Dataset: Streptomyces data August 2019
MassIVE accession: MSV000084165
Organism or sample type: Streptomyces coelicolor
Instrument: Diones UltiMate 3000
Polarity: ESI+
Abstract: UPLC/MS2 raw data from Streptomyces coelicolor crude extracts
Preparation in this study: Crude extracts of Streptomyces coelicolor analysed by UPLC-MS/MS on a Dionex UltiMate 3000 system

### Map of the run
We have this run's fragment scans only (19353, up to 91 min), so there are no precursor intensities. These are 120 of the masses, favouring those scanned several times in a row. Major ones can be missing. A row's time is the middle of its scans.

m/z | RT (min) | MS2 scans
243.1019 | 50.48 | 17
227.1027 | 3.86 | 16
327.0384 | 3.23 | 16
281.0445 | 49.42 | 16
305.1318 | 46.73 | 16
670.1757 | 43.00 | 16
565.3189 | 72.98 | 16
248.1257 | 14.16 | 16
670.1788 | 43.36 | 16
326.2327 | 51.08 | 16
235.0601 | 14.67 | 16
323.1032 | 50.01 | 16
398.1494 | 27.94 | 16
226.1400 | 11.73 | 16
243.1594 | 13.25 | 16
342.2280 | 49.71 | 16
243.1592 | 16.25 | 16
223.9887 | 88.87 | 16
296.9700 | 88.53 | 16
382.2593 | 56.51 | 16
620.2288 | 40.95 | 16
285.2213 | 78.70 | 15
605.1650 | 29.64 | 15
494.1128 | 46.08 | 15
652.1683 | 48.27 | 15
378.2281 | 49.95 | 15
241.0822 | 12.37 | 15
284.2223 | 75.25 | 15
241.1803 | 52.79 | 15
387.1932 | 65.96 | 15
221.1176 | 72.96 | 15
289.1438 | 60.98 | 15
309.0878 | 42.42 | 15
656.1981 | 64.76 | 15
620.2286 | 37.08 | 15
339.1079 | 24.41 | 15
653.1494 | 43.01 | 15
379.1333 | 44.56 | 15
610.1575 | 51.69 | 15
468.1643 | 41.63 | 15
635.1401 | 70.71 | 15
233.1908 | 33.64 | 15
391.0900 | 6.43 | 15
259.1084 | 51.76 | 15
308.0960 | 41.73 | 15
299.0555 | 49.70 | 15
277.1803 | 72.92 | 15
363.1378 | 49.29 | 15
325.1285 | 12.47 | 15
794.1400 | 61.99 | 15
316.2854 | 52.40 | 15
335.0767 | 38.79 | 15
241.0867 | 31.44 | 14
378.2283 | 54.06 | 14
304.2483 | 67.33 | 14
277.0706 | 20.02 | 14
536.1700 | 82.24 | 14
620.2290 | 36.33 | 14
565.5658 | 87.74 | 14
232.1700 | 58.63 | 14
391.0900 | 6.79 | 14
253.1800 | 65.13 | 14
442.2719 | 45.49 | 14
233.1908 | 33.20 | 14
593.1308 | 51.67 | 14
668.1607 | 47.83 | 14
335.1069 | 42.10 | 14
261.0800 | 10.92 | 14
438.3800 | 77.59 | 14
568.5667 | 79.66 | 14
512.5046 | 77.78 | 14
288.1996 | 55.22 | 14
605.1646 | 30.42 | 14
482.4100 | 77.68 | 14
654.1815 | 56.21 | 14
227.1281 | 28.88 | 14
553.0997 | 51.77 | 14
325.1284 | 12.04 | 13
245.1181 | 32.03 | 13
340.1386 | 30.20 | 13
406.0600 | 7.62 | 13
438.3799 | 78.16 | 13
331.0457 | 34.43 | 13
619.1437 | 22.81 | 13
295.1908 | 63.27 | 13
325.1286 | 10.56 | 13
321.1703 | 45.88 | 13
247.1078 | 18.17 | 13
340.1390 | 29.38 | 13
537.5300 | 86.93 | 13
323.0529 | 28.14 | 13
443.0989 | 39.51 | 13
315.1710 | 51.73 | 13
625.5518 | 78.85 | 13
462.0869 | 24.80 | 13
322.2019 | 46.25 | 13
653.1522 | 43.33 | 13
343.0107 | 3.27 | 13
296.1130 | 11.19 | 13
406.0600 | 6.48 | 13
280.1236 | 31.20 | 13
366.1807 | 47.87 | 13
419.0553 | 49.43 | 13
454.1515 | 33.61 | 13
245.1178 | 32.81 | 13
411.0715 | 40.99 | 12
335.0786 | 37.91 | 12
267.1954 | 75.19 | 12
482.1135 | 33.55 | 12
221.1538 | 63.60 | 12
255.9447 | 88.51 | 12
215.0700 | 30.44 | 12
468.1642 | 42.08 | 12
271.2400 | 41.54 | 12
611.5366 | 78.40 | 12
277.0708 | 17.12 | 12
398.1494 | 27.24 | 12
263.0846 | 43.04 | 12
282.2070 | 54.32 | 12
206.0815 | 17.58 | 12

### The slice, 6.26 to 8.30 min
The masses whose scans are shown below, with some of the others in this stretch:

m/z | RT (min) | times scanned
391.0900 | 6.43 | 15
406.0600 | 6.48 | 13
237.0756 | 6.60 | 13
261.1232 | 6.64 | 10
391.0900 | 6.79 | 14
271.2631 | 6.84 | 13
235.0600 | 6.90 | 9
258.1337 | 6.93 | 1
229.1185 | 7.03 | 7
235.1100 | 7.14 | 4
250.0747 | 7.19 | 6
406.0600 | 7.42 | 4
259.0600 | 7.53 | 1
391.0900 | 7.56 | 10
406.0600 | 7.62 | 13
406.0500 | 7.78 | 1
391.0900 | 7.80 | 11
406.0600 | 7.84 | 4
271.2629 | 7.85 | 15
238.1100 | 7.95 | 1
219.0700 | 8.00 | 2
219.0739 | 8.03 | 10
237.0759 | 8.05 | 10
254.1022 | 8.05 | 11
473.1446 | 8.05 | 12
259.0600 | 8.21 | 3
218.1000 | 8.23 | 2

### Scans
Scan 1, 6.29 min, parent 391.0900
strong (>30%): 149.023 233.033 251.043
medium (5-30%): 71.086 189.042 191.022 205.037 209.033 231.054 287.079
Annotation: Probably not a sample metabolite as such: calcium adduct ion, CaC14H23O10+.

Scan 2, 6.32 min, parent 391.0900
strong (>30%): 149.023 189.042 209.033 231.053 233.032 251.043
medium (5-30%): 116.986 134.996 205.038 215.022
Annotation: Probably not a sample metabolite as such: calcium adduct ion, CaC14H23O10+.

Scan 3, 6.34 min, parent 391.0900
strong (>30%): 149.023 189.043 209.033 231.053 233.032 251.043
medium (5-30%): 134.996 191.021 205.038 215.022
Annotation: Probably not a sample metabolite as such: calcium adduct ion, CaC14H23O10+.

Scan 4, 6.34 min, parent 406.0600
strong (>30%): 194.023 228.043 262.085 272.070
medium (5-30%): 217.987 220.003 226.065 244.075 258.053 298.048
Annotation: Formula candidates: C18H16NO8S+, score 0.75. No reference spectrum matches.

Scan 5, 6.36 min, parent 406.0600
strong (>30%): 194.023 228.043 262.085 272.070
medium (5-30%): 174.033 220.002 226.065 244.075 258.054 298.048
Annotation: Formula candidates: C18H16NO8S+, score 0.75. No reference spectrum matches.

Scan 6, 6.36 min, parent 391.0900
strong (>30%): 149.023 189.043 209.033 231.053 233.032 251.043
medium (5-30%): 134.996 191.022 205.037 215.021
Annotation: Probably not a sample metabolite as such: calcium adduct ion, CaC14H23O10+.

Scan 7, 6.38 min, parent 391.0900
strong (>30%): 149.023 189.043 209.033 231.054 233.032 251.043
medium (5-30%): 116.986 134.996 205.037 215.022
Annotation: Probably not a sample metabolite as such: calcium adduct ion, CaC14H23O10+.

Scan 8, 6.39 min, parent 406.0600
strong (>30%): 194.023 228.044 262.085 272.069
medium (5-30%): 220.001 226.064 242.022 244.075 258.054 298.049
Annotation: Formula candidates: C18H16NO8S+, score 0.75. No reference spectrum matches.

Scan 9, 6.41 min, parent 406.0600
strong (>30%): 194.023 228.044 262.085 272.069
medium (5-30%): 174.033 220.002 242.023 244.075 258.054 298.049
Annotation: Formula candidates: C18H16NO8S+, score 0.75. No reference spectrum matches.

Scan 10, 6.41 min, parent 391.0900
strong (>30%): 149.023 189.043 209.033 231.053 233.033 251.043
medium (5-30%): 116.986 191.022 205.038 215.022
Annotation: Probably not a sample metabolite as such: calcium adduct ion, CaC14H23O10+.

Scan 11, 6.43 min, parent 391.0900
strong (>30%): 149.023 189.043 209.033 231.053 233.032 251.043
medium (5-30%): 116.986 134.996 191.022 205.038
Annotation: Probably not a sample metabolite as such: calcium adduct ion, CaC14H23O10+.

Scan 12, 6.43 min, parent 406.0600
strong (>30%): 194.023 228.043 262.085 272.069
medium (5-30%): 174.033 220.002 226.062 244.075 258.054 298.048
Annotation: Formula candidates: C18H16NO8S+, score 0.76. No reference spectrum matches.

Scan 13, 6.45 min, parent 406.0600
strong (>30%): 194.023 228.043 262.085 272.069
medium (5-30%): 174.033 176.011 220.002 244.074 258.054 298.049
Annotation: Formula candidates: C18H16NO8S+, score 0.47. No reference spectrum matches.

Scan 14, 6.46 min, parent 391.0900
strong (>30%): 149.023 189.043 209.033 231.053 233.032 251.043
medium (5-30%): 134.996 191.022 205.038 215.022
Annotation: Probably not a sample metabolite as such: calcium adduct ion, CaC14H23O10+.

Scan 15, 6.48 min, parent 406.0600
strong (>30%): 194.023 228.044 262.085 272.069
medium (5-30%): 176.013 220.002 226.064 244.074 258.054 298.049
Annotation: Formula candidates: C18H16NO8S+, score 0.76. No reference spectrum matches.

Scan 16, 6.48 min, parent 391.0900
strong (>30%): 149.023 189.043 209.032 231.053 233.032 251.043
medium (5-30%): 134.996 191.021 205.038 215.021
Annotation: Probably not a sample metabolite as such: calcium adduct ion, CaC14H23O10+.

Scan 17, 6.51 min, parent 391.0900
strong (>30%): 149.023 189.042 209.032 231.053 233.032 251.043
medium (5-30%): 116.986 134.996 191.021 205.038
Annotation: Probably not a sample metabolite as such: calcium adduct ion, CaC14H23O10+.

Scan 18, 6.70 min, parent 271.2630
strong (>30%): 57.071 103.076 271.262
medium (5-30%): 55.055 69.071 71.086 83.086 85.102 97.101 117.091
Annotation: Ion C17H35O2+, likely [M+H]+ of C17H34O2; structure open. Class: Fatty Acyls.
Ranked candidates for C17H34O2 [M+H]+: Methyl hexadecanoate, CCCCCCCCCCCCCCCC(=O)OC (0.38); something else (0.62)

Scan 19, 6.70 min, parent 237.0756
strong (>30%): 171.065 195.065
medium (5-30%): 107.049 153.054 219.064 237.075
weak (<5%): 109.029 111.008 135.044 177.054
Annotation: Ion C12H13O5+, likely [M+H]+ of C12H12O5; structure open.

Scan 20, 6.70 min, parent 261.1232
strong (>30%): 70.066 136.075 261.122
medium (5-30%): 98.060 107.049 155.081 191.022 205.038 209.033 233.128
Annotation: [M+H]+ of C14H16N2O3. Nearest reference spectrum cyclo(tyrosyl-prolyl), O=C1C(Cc2ccc(O)cc2)N=C(O)C2CCCN12; the fit is partial, so an isomer is as likely.

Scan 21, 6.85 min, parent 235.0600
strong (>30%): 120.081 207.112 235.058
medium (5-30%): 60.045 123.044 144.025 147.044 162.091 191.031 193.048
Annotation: Precursor loses C2H2O to 193.048. Small ions: 60.045 C2H6NO+. No confident formula. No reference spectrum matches.

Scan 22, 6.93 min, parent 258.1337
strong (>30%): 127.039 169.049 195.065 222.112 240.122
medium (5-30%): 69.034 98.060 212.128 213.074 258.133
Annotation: Ion C12H20NO5+, likely [M+H]+ of C12H19NO5; structure open.

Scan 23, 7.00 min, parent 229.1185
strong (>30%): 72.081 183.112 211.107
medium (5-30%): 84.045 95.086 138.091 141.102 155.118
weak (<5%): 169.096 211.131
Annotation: Ion C10H17N2O4+, likely [M+H]+ of C10H16N2O4; structure open. Class: Carboxylic acids and derivatives.
Ranked candidates for C10H16N2O4 [M+H]+: 3-(3,6-dioxo-5-propan-2-ylpiperazin-2-yl)propanoic acid, CC(C)C1NC(=O)C(CCC(=O)O)NC1=O (0.48); Pyroglutamylvaline, CC(C)C(NC(=O)C1CCC(=O)N1)C(=O)O (0.08); something else (0.44)

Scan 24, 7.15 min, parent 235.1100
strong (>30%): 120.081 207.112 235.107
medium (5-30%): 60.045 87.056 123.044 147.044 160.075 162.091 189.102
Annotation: Ion C12H15N2O3+, likely [M+H]+ of C12H14N2O3; structure open.

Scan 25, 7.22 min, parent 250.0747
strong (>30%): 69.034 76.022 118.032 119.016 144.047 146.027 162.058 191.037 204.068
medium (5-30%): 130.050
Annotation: Ion C9H16NO5S+, likely [M+H]+ of C9H15NO5S; structure open.
Ranked candidates for C9H15NO5S [M+H]+: CC(=O)NC(CSCC(C)C(=O)O)C(=O)O (0.35); 3-[(2R)-2-acetamido-2-carboxyethyl]sulfanylbutanoic acid, CC(=O)NC(CSC(C)CC(=O)O)C(=O)O (0.26); something else (0.39)

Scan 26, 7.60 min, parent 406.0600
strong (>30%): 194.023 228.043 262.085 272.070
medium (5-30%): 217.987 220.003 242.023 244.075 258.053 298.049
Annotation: Formula candidates: C18H16NO8S+, score 0.75. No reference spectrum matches.

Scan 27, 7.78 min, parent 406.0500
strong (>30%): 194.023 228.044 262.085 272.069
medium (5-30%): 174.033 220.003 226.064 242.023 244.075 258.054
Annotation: Formula candidates: C20H12N3O5S+, score 0.26. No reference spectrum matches.

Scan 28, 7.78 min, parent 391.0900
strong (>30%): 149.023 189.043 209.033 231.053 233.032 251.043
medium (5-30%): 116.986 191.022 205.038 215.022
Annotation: Probably not a sample metabolite as such: calcium adduct ion, CaC14H23O10+.

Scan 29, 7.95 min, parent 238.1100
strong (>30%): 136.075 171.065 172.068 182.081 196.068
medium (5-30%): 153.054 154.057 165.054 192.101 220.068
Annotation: Ion C12H16NO4+, likely [M+H]+ of C12H15NO4; structure open. Class: Carboxylic acids and derivatives.

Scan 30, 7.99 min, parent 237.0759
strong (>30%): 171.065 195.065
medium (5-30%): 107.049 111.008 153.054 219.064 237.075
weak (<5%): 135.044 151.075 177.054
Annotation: The ion is C12H13O5+.

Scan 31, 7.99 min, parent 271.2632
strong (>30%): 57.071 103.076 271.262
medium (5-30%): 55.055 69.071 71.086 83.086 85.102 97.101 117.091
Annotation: Ion C17H35O2+, likely [M+H]+ of C17H34O2; structure open. Class: Fatty Acyls.
Ranked candidates for C17H34O2 [M+H]+: Methyl hexadecanoate, CCCCCCCCCCCCCCCC(=O)OC (0.38); something else (0.62)

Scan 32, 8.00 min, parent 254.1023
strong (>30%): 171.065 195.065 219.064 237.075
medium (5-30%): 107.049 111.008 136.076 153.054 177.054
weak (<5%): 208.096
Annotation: The ion is C12H16NO5+.

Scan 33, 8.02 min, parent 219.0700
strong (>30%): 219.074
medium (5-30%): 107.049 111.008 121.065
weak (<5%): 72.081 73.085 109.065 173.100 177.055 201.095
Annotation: Small ions: 109.065 C7H9O+. No confident formula. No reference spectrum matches.

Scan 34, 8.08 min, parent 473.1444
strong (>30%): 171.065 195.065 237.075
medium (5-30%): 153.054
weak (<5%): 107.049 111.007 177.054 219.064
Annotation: Possibly a dimer of the ion at 237.075. Formula candidates: C24H25O10+, score 0.87. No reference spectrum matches.

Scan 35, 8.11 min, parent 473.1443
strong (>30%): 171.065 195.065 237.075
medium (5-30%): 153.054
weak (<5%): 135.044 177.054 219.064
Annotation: Possibly a dimer of the ion at 237.075. Formula candidates: C24H25O10+, score 0.86. The first would be C24H24O10 as [M+H]+. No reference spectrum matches.

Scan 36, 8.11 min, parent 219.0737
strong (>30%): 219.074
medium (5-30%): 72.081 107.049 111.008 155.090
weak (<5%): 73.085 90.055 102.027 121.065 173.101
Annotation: Best ion formula, uncertain: C9H12N2NaO3+.
Ranked candidates for C9H12N2O3 [M+Na]+: 2-amino-N-hydroxy-3-(4-hydroxyphenyl)propanamide, NC(Cc1ccc(O)cc1)C(=O)NO (0.07); 2-hydrazinyl-3-(4-hydroxyphenyl)propanoic acid, NNC(Cc1ccc(O)cc1)C(=O)O (0.04); something else (0.89)

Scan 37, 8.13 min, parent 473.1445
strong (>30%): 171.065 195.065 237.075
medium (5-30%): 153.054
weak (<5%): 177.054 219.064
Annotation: Possibly a dimer of the ion at 237.075. Formula candidates: C24H25O10+, score 0.85. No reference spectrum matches.

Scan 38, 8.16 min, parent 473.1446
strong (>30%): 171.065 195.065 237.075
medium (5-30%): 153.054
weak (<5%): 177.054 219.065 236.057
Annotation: Possibly a dimer of the ion at 237.075. Formula candidates: C24H25O10+, score 0.88. The first would be C24H24O10 as [M+H]+. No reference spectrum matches.

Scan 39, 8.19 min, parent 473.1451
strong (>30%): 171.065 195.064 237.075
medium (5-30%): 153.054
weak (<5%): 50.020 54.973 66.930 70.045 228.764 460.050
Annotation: Possibly a dimer of the ion at 237.075. Formula candidates: C24H25O10+, score 0.74. The first would be C24H24O10 as [M+H]+. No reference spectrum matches.

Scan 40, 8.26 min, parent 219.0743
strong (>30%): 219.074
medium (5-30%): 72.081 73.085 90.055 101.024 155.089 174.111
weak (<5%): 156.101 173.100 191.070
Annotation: Small ions: 101.024 C4H5O3+, 90.055 C3H8NO2+, 72.081 C4H10N+. No confident formula. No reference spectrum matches.

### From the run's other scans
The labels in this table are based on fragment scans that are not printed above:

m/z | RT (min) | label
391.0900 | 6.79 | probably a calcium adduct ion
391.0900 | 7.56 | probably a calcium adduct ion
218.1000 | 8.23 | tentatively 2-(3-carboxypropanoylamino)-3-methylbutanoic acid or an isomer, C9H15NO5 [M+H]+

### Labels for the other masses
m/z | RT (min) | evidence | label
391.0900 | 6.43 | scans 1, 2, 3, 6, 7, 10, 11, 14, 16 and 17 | probably a calcium adduct ion
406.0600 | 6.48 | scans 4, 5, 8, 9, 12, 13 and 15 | unassigned
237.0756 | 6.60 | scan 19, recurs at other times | probably C12H12O5 [M+H]+ (perhaps background, or a peak's tail)
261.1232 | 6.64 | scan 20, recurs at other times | tentatively cyclo(tyrosyl-prolyl) or an isomer, C14H16N2O3 [M+H]+ (perhaps background, or a peak's tail)
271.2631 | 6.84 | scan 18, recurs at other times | probably C17H34O2 [M+H]+ (perhaps background, or a peak's tail)
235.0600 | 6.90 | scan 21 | unassigned
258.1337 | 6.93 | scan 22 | probably C12H19NO5 [M+H]+
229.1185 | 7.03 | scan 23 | probably C10H16N2O4 [M+H]+
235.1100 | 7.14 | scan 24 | probably C12H14N2O3 [M+H]+
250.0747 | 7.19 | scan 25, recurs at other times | probably C9H15NO5S [M+H]+ (perhaps background, or a peak's tail)
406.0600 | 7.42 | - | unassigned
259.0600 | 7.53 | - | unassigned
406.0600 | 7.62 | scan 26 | unassigned
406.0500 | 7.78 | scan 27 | unassigned
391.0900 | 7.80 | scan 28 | probably a calcium adduct ion
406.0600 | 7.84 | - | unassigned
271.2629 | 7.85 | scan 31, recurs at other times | probably C17H34O2 [M+H]+ (perhaps background, or a peak's tail)
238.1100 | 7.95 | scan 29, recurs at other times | probably C12H15NO4 [M+H]+ (perhaps background, or a peak's tail)
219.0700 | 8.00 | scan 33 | unassigned
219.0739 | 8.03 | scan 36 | tentatively C9H12N2NaO3+
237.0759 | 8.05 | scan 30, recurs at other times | C12H13O5+ (perhaps background, or a peak's tail)
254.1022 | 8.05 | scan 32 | C12H16NO5+
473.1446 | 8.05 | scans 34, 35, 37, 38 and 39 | unassigned
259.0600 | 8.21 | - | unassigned